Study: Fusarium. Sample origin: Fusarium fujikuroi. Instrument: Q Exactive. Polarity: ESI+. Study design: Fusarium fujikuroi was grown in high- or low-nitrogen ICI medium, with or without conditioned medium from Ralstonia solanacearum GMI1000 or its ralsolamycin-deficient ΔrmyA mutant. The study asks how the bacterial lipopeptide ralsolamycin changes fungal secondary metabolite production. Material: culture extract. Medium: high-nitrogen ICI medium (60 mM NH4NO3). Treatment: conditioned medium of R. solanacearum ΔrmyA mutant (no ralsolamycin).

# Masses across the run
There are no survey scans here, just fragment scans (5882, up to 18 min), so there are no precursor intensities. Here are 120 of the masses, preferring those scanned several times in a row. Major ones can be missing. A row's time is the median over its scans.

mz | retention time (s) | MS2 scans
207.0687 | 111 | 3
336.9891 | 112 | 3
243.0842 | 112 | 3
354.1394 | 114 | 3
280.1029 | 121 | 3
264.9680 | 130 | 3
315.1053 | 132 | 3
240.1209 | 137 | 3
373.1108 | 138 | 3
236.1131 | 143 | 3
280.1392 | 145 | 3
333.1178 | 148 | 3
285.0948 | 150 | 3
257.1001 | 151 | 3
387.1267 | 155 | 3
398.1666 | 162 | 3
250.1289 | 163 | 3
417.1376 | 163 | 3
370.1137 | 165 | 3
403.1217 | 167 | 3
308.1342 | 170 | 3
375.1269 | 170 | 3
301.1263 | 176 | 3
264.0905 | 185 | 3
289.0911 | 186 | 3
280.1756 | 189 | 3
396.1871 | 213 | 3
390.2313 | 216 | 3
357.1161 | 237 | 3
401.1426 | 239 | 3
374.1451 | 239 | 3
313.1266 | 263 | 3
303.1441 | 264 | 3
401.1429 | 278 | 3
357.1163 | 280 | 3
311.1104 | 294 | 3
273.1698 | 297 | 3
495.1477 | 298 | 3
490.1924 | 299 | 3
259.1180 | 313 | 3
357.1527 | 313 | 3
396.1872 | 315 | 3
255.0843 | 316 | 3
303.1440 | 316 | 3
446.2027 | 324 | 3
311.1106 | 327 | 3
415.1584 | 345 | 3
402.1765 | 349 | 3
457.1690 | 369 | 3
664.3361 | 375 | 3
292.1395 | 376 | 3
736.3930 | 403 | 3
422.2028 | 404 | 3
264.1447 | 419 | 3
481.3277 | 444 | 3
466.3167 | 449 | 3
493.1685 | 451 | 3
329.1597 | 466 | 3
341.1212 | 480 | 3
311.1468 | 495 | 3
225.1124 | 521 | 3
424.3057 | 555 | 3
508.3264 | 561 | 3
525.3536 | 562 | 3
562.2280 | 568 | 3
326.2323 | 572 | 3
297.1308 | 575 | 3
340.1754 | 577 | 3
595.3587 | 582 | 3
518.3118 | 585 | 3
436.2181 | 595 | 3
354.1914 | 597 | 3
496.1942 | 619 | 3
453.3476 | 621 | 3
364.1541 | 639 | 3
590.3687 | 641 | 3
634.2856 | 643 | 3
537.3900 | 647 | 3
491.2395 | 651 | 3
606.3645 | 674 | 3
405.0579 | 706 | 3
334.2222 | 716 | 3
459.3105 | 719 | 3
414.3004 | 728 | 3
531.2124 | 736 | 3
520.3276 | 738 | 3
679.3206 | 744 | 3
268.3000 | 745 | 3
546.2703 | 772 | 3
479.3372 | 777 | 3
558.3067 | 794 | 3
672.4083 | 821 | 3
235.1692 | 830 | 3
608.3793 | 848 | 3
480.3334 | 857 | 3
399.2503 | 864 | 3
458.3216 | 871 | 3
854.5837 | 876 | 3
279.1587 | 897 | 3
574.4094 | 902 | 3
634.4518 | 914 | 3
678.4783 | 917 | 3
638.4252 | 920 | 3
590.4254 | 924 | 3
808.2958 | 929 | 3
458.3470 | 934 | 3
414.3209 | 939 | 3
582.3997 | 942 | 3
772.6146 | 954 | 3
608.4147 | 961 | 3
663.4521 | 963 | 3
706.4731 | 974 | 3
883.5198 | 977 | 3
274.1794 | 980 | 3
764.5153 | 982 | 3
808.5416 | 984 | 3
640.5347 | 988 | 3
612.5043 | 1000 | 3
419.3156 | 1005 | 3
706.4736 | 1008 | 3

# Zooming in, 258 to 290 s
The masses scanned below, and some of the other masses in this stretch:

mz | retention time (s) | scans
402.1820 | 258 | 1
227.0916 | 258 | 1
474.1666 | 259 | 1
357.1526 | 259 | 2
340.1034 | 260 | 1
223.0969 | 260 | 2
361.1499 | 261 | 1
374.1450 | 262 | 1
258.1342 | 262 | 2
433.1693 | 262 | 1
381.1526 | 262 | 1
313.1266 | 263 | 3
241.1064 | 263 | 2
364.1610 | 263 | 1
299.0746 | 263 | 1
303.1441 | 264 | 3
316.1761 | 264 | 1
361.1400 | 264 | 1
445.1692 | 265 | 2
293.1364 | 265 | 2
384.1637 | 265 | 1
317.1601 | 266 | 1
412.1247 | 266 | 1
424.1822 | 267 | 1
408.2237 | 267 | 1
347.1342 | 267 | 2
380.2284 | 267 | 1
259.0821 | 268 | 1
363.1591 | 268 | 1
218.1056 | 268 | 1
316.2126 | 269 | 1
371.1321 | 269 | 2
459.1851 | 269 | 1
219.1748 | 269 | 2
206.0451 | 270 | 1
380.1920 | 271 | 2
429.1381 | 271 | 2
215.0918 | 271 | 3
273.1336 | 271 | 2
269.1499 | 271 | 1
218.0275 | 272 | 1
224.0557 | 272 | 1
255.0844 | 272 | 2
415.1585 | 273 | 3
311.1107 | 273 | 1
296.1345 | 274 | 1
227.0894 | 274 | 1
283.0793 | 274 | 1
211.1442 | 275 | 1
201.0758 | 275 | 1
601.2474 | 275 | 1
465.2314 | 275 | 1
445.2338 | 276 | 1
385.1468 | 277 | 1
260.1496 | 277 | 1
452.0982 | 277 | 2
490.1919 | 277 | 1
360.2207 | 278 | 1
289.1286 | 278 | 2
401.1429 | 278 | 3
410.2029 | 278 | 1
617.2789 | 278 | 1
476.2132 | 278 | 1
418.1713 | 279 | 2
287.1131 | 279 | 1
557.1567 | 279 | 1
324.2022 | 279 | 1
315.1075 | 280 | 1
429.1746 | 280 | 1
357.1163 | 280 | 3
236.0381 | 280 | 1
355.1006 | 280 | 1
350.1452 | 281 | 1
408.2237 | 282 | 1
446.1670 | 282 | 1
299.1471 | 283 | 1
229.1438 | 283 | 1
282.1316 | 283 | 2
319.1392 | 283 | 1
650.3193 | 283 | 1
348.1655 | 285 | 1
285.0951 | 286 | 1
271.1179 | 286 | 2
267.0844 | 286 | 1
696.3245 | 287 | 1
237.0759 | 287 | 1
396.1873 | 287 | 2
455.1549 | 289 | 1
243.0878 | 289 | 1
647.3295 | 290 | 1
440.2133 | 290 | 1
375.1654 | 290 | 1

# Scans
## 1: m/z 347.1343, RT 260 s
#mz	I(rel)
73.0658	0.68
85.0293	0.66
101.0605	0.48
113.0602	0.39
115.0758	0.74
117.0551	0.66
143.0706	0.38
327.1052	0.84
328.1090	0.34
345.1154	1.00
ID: By mass alone: 117.0551 C5H9O3+, 101.0605 C5H9O2+, 85.0293 C4H5O2+, 73.0658 C4H9O+.

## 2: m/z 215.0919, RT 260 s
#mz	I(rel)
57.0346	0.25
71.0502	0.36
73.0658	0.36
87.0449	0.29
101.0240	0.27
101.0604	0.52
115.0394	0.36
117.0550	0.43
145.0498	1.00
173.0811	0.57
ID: Mass differences fit C2H2O to 173.0811. By mass alone: 117.0550 C5H9O3+, 115.0394 C5H7O3+, 101.0604 C5H9O2+, 101.0240 C4H5O3+, 87.0449 C4H7O2+, 73.0658 C4H9O+, 71.0502 C4H7O+, 57.0346 C3H5O+.

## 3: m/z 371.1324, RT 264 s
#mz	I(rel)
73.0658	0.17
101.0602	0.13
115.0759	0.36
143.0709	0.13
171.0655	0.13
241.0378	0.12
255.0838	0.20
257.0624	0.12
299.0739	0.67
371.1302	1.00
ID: By mass alone: 73.0658 C4H9O+.

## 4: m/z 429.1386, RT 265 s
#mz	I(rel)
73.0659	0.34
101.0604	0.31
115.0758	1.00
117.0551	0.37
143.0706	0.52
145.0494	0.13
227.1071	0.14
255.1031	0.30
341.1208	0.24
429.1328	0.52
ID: By mass alone: 117.0551 C5H9O3+, 101.0604 C5H9O2+, 73.0659 C4H9O+.

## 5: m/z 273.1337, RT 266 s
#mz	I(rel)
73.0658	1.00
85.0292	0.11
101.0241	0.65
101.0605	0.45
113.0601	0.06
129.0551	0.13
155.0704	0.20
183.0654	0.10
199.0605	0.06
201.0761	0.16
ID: Candidate ion formulas, none certain: C13H21O6+ 0.81. Top candidate: [M+H]+ of C13H20O6. Assuming C13H21O6+: peaks explained: 201.0761 C9H13O5+, 199.0605 C9H11O5+, 183.0654 C9H11O4+, 155.0704 C8H11O3+, 129.0551 C6H9O3+, 113.0601 C6H9O2+, 101.0605 C5H9O2+, 101.0241 C4H5O3+, 85.0292 C4H5O2+, 73.0658 C4H9O+.

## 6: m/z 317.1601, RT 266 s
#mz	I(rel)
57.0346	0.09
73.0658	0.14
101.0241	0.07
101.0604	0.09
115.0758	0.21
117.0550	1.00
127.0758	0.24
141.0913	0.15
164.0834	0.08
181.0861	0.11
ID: Candidate ion formulas, none certain: C15H25O7+ 0.73; C16H21N4O3+ 0.25. Top candidate: [M+H]+ of C15H24O7. Assuming C15H25O7+: peaks explained: 181.0861 C10H13O3+, 141.0913 C8H13O2+, 127.0758 C7H11O2+, 117.0550 C5H9O3+, 115.0758 C6H11O2+, 101.0604 C5H9O2+, 101.0241 C4H5O3+, 73.0658 C4H9O+, 57.0346 C3H5O+.

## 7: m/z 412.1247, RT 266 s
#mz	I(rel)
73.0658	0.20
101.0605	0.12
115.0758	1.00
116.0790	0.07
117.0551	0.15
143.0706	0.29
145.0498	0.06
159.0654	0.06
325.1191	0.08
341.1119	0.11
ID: Candidate ion formulas, none certain: C18H22NO10+ 0.62. Top candidate: [M+NH4]+ of C18H18O10. Assuming C18H22NO10+: peaks explained: 159.0654 C7H11O4+, 145.0498 C6H9O4+, 117.0551 C5H9O3+, 115.0758 C6H11O2+, 101.0605 C5H9O2+, 73.0658 C4H9O+.

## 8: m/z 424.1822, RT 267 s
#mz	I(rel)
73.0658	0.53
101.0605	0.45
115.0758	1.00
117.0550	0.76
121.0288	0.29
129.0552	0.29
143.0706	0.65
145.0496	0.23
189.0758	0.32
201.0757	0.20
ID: Candidate ion formulas, none certain: C17H30NO11+ 0.53. Assuming C17H30NO11+: assigned product ions: 201.0757 C9H13O5+, 189.0758 C8H13O5+, 145.0496 C6H9O4+, 129.0552 C6H9O3+, 121.0288 C7H5O2+, 117.0550 C5H9O3+, 115.0758 C6H11O2+, 101.0605 C5H9O2+, 73.0658 C4H9O+.

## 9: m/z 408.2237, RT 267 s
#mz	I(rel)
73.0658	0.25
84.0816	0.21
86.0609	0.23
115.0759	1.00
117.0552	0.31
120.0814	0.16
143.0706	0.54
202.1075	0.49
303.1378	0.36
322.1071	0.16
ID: By mass alone: 120.0814 C8H10N+, 117.0552 C5H9O3+, 86.0609 C4H8NO+, 84.0816 C5H10N+, 73.0658 C4H9O+. Commonly read as 120.0814 (phenylalanine immonium), 84.0816 (lysine or pipecolate immonium), though other structures fit. Candidate ion formulas, none certain: C18H34NO9+ 0.46.

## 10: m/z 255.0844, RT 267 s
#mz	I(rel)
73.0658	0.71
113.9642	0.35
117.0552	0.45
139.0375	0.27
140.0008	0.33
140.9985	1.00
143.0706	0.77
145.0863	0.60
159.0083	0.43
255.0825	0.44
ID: By mass alone: 117.0552 C5H9O3+, 73.0658 C4H9O+.

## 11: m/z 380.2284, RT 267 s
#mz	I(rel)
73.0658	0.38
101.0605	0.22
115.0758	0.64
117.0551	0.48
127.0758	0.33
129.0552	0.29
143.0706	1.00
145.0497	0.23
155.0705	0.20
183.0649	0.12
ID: Candidate ion formulas, none certain: C17H34NO8+ 0.79. Assuming C17H34NO8+: assigned ions: 183.0649 C9H11O4+, 155.0705 C8H11O3+, 145.0497 C6H9O4+, 129.0552 C6H9O3+, 127.0758 C7H11O2+, 117.0551 C5H9O3+, 115.0758 C6H11O2+, 101.0605 C5H9O2+, 73.0658 C4H9O+.

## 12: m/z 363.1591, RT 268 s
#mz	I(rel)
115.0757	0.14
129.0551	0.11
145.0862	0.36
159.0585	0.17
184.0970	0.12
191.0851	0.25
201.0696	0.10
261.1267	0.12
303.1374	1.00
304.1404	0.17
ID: Candidate ion formulas, none certain: C15H27N2O6S+ 0.29.

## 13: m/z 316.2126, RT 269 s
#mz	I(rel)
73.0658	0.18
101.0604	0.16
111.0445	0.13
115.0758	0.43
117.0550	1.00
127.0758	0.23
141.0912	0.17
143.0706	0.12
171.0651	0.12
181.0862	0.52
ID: By mass alone: 117.0550 C5H9O3+, 101.0604 C5H9O2+, 73.0658 C4H9O+. Candidate ion formulas, none certain: C16H30NO5+ 0.35.

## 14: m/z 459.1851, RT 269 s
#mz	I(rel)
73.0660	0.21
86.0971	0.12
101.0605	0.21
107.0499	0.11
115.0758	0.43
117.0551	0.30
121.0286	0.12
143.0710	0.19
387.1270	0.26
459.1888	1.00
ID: By mass alone: 117.0551 C5H9O3+, 107.0499 C7H7O+, 101.0605 C5H9O2+, 86.0971 C5H12N+, 73.0660 C4H9O+. Commonly read as 86.0971 (leucine or isoleucine immonium), though other structures fit.

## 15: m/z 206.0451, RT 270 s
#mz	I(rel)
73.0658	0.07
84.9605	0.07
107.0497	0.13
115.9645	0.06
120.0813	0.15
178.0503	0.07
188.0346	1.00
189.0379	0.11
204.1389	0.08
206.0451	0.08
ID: Ion C10H8NO4+, likely [M+H]+ of C10H7NO4; structure open. Estimated probability 0.81.
Peak formulas, by exact mass: m/z 107.0497 C7H7O+ (loss of C3HNO3); m/z 178.0503 C9H8NO3+ (loss of CO); m/z 188.0346 C10H6NO3+ (loss of H2O); m/z 206.0451 C10H8NO4+ (precursor)

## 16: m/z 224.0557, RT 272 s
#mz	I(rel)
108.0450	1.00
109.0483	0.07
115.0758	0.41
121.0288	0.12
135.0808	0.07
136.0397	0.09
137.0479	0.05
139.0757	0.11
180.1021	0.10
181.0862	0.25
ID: Best ion formula, uncertain: C10H10NO5+. Another ion of the same compound would help confirm this. Estimated probability 0.65.
Peak formulas, by exact mass: m/z 108.0450 C6H6NO+; m/z 121.0288 C7H5O2+; m/z 136.0397 C7H6NO2+ (loss of C3H4O3)

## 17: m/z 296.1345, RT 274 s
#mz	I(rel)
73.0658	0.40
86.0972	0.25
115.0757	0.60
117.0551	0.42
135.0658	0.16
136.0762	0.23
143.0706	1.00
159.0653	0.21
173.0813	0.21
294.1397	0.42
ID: By mass alone: 117.0551 C5H9O3+, 86.0972 C5H12N+, 73.0658 C4H9O+. Commonly read as 86.0972 (leucine or isoleucine immonium), though other structures fit.

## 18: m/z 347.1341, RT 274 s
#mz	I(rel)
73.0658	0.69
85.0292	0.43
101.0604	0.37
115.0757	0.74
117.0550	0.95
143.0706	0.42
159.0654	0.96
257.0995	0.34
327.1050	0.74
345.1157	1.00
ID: By mass alone: 117.0550 C5H9O3+, 101.0604 C5H9O2+, 85.0292 C4H5O2+, 73.0658 C4H9O+.

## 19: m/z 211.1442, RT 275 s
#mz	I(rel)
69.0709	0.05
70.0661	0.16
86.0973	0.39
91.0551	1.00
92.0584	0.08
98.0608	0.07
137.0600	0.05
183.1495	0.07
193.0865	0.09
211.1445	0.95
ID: [M+H]+ of C11H18N2O2; a weak lead is Cyclo(proline-leucine), CC(C)CC1NC(=O)C2CCCN2C1=O or something close to it. Estimated probability 0.52.
Peak formulas, by exact mass: m/z 69.0709 C5H9+; m/z 70.0661 C4H8N+; m/z 86.0973 C5H12N+; m/z 91.0551 C7H7+; m/z 98.0608 C5H8NO+; m/z 137.0600 C8H9O2+ (loss of C3H10N2); m/z 183.1495 C10H19N2O+ (loss of CO); m/z 211.1445 C11H19N2O2+ (precursor)
Possible structures for C11H18N2O2 [M+H]+ (probability): Cyclo(proline-leucine), CC(C)CC1NC(=O)C2CCCN2C1=O, p=0.12; other, p=0.88

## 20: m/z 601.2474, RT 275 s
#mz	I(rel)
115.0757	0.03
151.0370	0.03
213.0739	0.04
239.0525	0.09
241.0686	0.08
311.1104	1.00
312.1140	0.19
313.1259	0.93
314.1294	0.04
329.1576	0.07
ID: Candidate ion formulas, none certain: C26H42NaO14+ 0.13.

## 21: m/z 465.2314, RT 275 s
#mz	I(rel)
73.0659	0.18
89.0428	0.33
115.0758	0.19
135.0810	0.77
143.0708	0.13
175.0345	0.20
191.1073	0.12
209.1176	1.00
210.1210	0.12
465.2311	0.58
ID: By mass alone: 73.0659 C4H9O+.

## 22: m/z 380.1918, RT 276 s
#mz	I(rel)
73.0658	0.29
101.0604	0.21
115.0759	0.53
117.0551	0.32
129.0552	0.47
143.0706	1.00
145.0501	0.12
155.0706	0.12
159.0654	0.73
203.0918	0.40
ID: Ion C16H30NO9+, likely [M+NH4]+ of C16H26O9; structure open. Estimated probability 0.88.
Peak formulas, by exact mass: m/z 73.0658 C4H9O+; m/z 101.0604 C5H9O2+; m/z 115.0759 C6H11O2+; m/z 117.0551 C5H9O3+; m/z 129.0552 C6H9O3+; m/z 145.0501 C6H9O4+; m/z 155.0706 C8H11O3+; m/z 159.0654 C7H11O4+; m/z 203.0918 C9H15O5+

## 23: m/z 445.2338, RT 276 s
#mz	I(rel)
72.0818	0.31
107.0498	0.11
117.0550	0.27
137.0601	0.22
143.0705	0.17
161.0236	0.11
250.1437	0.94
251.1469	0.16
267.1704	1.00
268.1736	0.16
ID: Tentatively JBIR-94, COc1cc(CCC(=O)NCCCCNC(=O)CCc2ccc(O)c(OC)c2)ccc1O (C24H32N2O6, [M+H]+). Estimated probability 0.65.
Peak formulas, by exact mass: m/z 72.0818 C4H10N+; m/z 107.0498 C7H7O+; m/z 117.0550 C5H9O3+; m/z 137.0601 C8H9O2+; m/z 161.0236 C9H5O3+; m/z 250.1437 C14H20NO3+; m/z 267.1704 C14H23N2O3+
Possible structures for C24H32N2O6 [M+H]+ (probability): JBIR-94, COc1cc(CCC(=O)NCCCCNC(=O)CCc2ccc(O)c(OC)c2)ccc1O, p=0.65; other, p=0.35

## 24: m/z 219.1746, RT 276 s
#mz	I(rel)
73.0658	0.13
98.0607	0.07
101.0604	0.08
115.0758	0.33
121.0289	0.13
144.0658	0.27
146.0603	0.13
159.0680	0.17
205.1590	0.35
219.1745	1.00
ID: Best ion formula, uncertain: C15H23O+. This scan alone may not settle the call.

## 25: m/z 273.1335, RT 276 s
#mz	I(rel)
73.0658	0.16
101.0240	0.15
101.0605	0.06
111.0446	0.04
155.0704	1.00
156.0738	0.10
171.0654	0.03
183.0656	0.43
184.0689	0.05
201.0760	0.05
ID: Formula only (level 4): C13H20O6, [M+H]+.
Peak formulas, by exact mass: m/z 73.0658 C4H9O+; m/z 101.0240 C4H5O3+; m/z 101.0605 C5H9O2+; m/z 155.0704 C8H11O3+; m/z 183.0656 C9H11O4+ (loss of C4H10O2); m/z 201.0760 C9H13O5+ (loss of C4H8O)

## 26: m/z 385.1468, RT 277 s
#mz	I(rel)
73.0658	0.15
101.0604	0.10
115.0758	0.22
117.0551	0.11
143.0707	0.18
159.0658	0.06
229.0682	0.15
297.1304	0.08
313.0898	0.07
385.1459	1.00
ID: By mass alone: 117.0551 C5H9O3+, 73.0658 C4H9O+.

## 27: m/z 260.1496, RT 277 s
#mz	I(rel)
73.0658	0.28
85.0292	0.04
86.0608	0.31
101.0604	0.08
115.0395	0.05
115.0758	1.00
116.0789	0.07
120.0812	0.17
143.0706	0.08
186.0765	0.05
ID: Composition C12H22NO5+; not identified further. Estimated probability 0.94.
Peak formulas, by exact mass: m/z 73.0658 C4H9O+; m/z 85.0292 C4H5O2+; m/z 86.0608 C4H8NO+; m/z 101.0604 C5H9O2+; m/z 115.0395 C5H7O3+; m/z 115.0758 C6H11O2+; m/z 120.0812 C8H10N+; m/z 186.0765 C8H12NO4+ (loss of C4H10O)

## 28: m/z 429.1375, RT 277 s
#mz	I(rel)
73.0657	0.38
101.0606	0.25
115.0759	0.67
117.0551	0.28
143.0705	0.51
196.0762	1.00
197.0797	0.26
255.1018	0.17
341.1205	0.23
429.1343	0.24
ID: By mass alone: 117.0551 C5H9O3+, 101.0606 C5H9O2+, 73.0657 C4H9O+.

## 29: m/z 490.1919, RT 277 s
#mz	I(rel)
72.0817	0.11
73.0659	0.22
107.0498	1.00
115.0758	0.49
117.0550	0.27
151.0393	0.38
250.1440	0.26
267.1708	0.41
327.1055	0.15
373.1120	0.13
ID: Best ion formula, uncertain: C21H32NO12+. Estimated probability 0.56.
Peak formulas, by exact mass: m/z 73.0659 C4H9O+; m/z 107.0498 C7H7O+; m/z 115.0758 C6H11O2+; m/z 117.0550 C5H9O3+; m/z 151.0393 C8H7O3+; m/z 250.1440 C14H20NO3+; m/z 373.1120 C16H21O10+

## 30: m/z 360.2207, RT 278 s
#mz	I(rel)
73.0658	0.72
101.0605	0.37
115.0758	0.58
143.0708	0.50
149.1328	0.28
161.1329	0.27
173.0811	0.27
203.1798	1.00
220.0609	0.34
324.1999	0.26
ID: Ion C18H34NO4S+, likely [M+H]+ of C18H33NO4S; structure open. Estimated probability 0.81.
Peak formulas, by exact mass: m/z 73.0658 C4H9O+; m/z 101.0605 C5H9O2+; m/z 115.0758 C6H11O2+; m/z 149.1328 C11H17+; m/z 161.1329 C12H17+; m/z 173.0811 C8H13O4+; m/z 203.1798 C15H23+; m/z 324.1999 C18H30NO2S+ (loss of 2 H2O)

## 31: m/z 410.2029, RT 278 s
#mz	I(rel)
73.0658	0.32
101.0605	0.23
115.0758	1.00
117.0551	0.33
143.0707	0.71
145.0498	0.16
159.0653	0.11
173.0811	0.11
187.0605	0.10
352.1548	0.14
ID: Candidate ion formulas, none certain: C17H32NO10+ 0.56. Top candidate: [M+NH4]+ of C17H28O10. Assuming C17H32NO10+: fragments: 187.0605 C8H11O5+, 173.0811 C8H13O4+, 159.0653 C7H11O4+, 145.0498 C6H9O4+, 117.0551 C5H9O3+, 115.0758 C6H11O2+, 101.0605 C5H9O2+, 73.0658 C4H9O+.

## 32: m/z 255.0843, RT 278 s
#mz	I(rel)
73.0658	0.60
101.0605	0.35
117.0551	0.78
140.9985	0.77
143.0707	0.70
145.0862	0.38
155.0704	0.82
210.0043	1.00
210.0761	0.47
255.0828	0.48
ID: By mass alone: 117.0551 C5H9O3+, 101.0605 C5H9O2+, 73.0658 C4H9O+.

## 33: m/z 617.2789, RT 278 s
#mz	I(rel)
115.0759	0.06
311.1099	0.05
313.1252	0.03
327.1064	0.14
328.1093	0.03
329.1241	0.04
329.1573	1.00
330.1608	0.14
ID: Candidate ion formulas, none certain: C27H46NaO14+ 0.12.

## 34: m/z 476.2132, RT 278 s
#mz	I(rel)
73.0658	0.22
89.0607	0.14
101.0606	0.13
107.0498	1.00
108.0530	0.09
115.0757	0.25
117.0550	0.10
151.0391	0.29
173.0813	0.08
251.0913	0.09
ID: Best ion formula, uncertain: C21H34NO11+. Estimated probability 0.56.
Peak formulas, by exact mass: m/z 73.0658 C4H9O+; m/z 89.0607 C4H9O2+; m/z 101.0606 C5H9O2+; m/z 107.0498 C7H7O+; m/z 115.0757 C6H11O2+; m/z 117.0550 C5H9O3+; m/z 151.0391 C8H7O3+; m/z 173.0813 C8H13O4+; m/z 251.0913 C13H15O5+

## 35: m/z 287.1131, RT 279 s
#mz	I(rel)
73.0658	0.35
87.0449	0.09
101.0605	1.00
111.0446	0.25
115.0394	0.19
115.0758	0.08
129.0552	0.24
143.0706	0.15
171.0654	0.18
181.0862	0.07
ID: Candidate ion formulas, none certain: C13H19O7+ 0.79. Top candidate: [M+H]+ of C13H18O7. Assuming C13H19O7+: assigned product ions: 181.0862 C10H13O3+, 171.0654 C8H11O4+, 129.0552 C6H9O3+, 115.0758 C6H11O2+, 115.0394 C5H7O3+, 111.0446 C6H7O2+, 101.0605 C5H9O2+, 87.0449 C4H7O2+, 73.0658 C4H9O+.

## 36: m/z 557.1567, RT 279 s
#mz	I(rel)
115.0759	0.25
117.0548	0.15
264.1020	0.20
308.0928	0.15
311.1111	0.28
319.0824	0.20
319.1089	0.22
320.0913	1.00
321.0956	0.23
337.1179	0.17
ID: By mass alone: 117.0548 C5H9O3+.

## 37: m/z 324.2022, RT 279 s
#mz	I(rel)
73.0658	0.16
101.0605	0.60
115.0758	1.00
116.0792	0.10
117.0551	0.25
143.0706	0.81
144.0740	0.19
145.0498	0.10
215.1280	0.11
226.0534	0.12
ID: Candidate ion formulas, none certain: C14H30NO7+ 0.50. Top candidate: [M+NH4]+ of C14H26O7. Assuming C14H30NO7+: fragment formulas: 215.1280 C11H19O4+, 145.0498 C6H9O4+, 117.0551 C5H9O3+, 115.0758 C6H11O2+, 101.0605 C5H9O2+, 73.0658 C4H9O+.

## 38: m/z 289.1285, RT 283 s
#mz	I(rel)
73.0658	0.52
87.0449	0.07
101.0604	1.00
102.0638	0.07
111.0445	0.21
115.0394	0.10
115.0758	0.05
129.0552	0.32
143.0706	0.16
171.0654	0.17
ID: Candidate ion formulas, none certain: C13H21O7+ 0.81. Top candidate: [M+H]+ of C13H20O7. Assuming C13H21O7+: assigned product ions: 171.0654 C8H11O4+, 129.0552 C6H9O3+, 115.0758 C6H11O2+, 115.0394 C5H7O3+, 111.0445 C6H7O2+, 101.0604 C5H9O2+, 87.0449 C4H7O2+, 73.0658 C4H9O+.

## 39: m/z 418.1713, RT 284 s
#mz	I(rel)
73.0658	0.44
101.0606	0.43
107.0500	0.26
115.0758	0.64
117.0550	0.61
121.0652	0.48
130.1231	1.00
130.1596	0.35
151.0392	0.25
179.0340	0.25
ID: Best ion formula, uncertain: C18H28NO10+. Estimated probability 0.52.
Peak formulas, by exact mass: m/z 73.0658 C4H9O+; m/z 101.0606 C5H9O2+; m/z 107.0500 C7H7O+; m/z 115.0758 C6H11O2+; m/z 117.0550 C5H9O3+; m/z 121.0652 C8H9O+; m/z 151.0392 C8H7O3+; m/z 179.0340 C9H7O4+

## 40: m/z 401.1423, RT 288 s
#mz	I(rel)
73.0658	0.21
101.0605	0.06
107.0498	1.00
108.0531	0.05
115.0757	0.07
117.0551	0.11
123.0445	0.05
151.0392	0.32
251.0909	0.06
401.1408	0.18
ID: By mass alone: 117.0551 C5H9O3+, 101.0605 C5H9O2+, 73.0658 C4H9O+. Candidate ion formulas, none certain: C16H26NaO10+ 0.33.

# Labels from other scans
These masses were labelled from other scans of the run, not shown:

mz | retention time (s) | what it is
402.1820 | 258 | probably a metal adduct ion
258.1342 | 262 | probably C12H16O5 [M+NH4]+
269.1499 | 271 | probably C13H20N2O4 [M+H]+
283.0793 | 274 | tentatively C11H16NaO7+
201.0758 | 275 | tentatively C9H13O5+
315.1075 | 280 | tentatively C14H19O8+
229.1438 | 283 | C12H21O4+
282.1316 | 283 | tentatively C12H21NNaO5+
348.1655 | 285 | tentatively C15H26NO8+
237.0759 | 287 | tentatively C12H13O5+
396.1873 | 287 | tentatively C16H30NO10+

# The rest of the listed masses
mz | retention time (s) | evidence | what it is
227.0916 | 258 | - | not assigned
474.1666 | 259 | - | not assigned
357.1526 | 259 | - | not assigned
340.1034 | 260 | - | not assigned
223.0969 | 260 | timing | probably [M+H-H2O]+ of the molecule that gives 258.1342 (C12H16O5)
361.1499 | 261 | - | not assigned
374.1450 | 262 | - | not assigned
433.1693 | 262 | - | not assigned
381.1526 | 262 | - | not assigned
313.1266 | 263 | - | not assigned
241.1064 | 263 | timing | probably [M+H]+ of the molecule that gives 258.1342 (C12H16O5)
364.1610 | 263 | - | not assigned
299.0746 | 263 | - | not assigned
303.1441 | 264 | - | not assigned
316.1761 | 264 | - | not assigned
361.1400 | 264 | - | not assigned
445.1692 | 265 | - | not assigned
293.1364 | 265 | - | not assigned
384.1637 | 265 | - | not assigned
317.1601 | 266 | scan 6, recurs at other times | not assigned (perhaps background, or a peak's tail)
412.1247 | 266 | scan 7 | not assigned
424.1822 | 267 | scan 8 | not assigned
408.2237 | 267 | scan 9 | not assigned
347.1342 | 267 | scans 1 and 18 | not assigned
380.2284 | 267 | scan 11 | not assigned
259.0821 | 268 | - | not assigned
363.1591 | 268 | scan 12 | not assigned
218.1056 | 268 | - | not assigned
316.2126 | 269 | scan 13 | not assigned
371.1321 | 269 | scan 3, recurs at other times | not assigned (perhaps background, or a peak's tail)
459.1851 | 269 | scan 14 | not assigned
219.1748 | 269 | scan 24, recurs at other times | tentatively C15H23O+ (perhaps background, or a peak's tail)
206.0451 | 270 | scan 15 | probably C10H7NO4 [M+H]+
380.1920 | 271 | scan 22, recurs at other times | probably C16H26O9 [M+NH4]+ (perhaps background, or a peak's tail)
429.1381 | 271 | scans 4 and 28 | not assigned
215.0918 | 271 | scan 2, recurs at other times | not assigned (perhaps background, or a peak's tail)
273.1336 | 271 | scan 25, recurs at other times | probably C13H20O6 [M+H]+ (perhaps background, or a peak's tail)
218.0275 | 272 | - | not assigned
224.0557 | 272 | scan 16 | tentatively C10H10NO5+
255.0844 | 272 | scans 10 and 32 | not assigned
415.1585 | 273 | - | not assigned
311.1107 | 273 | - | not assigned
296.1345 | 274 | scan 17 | not assigned
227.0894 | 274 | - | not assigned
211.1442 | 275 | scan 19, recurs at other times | tentatively Cyclo(proline-leucine) or an isomer, C11H18N2O2 [M+H]+ (perhaps background, or a peak's tail)
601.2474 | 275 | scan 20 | not assigned
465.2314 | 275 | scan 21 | not assigned
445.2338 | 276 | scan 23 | tentatively JBIR-94, C24H32N2O6 [M+H]+
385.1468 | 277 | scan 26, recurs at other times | not assigned (perhaps background, or a peak's tail)
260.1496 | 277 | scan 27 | C12H22NO5+
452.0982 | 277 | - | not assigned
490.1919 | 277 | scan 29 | tentatively C21H32NO12+
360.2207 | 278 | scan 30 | probably C18H33NO4S [M+H]+
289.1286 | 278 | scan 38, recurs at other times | not assigned (perhaps background, or a peak's tail)
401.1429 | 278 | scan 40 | not assigned
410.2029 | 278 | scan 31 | not assigned
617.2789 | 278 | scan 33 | not assigned
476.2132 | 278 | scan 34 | tentatively C21H34NO11+
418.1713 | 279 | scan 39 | tentatively C18H28NO10+
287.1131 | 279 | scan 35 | not assigned
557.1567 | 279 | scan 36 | not assigned
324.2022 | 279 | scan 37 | not assigned
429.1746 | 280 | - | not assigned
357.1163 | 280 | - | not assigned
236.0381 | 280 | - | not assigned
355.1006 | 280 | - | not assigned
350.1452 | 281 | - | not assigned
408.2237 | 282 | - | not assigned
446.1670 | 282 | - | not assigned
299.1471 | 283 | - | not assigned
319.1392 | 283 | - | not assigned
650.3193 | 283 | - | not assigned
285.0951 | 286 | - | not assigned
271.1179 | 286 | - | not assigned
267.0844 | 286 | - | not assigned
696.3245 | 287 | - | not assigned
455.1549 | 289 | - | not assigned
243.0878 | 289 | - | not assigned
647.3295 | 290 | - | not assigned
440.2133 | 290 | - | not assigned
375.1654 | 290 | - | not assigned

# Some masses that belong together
- At 262 s, 3 masses probably come from one molecule, C12H16O5: 258.1342 [M+NH4]+, 241.1064 [M+H]+ and 223.0969 [M+H-H2O]+.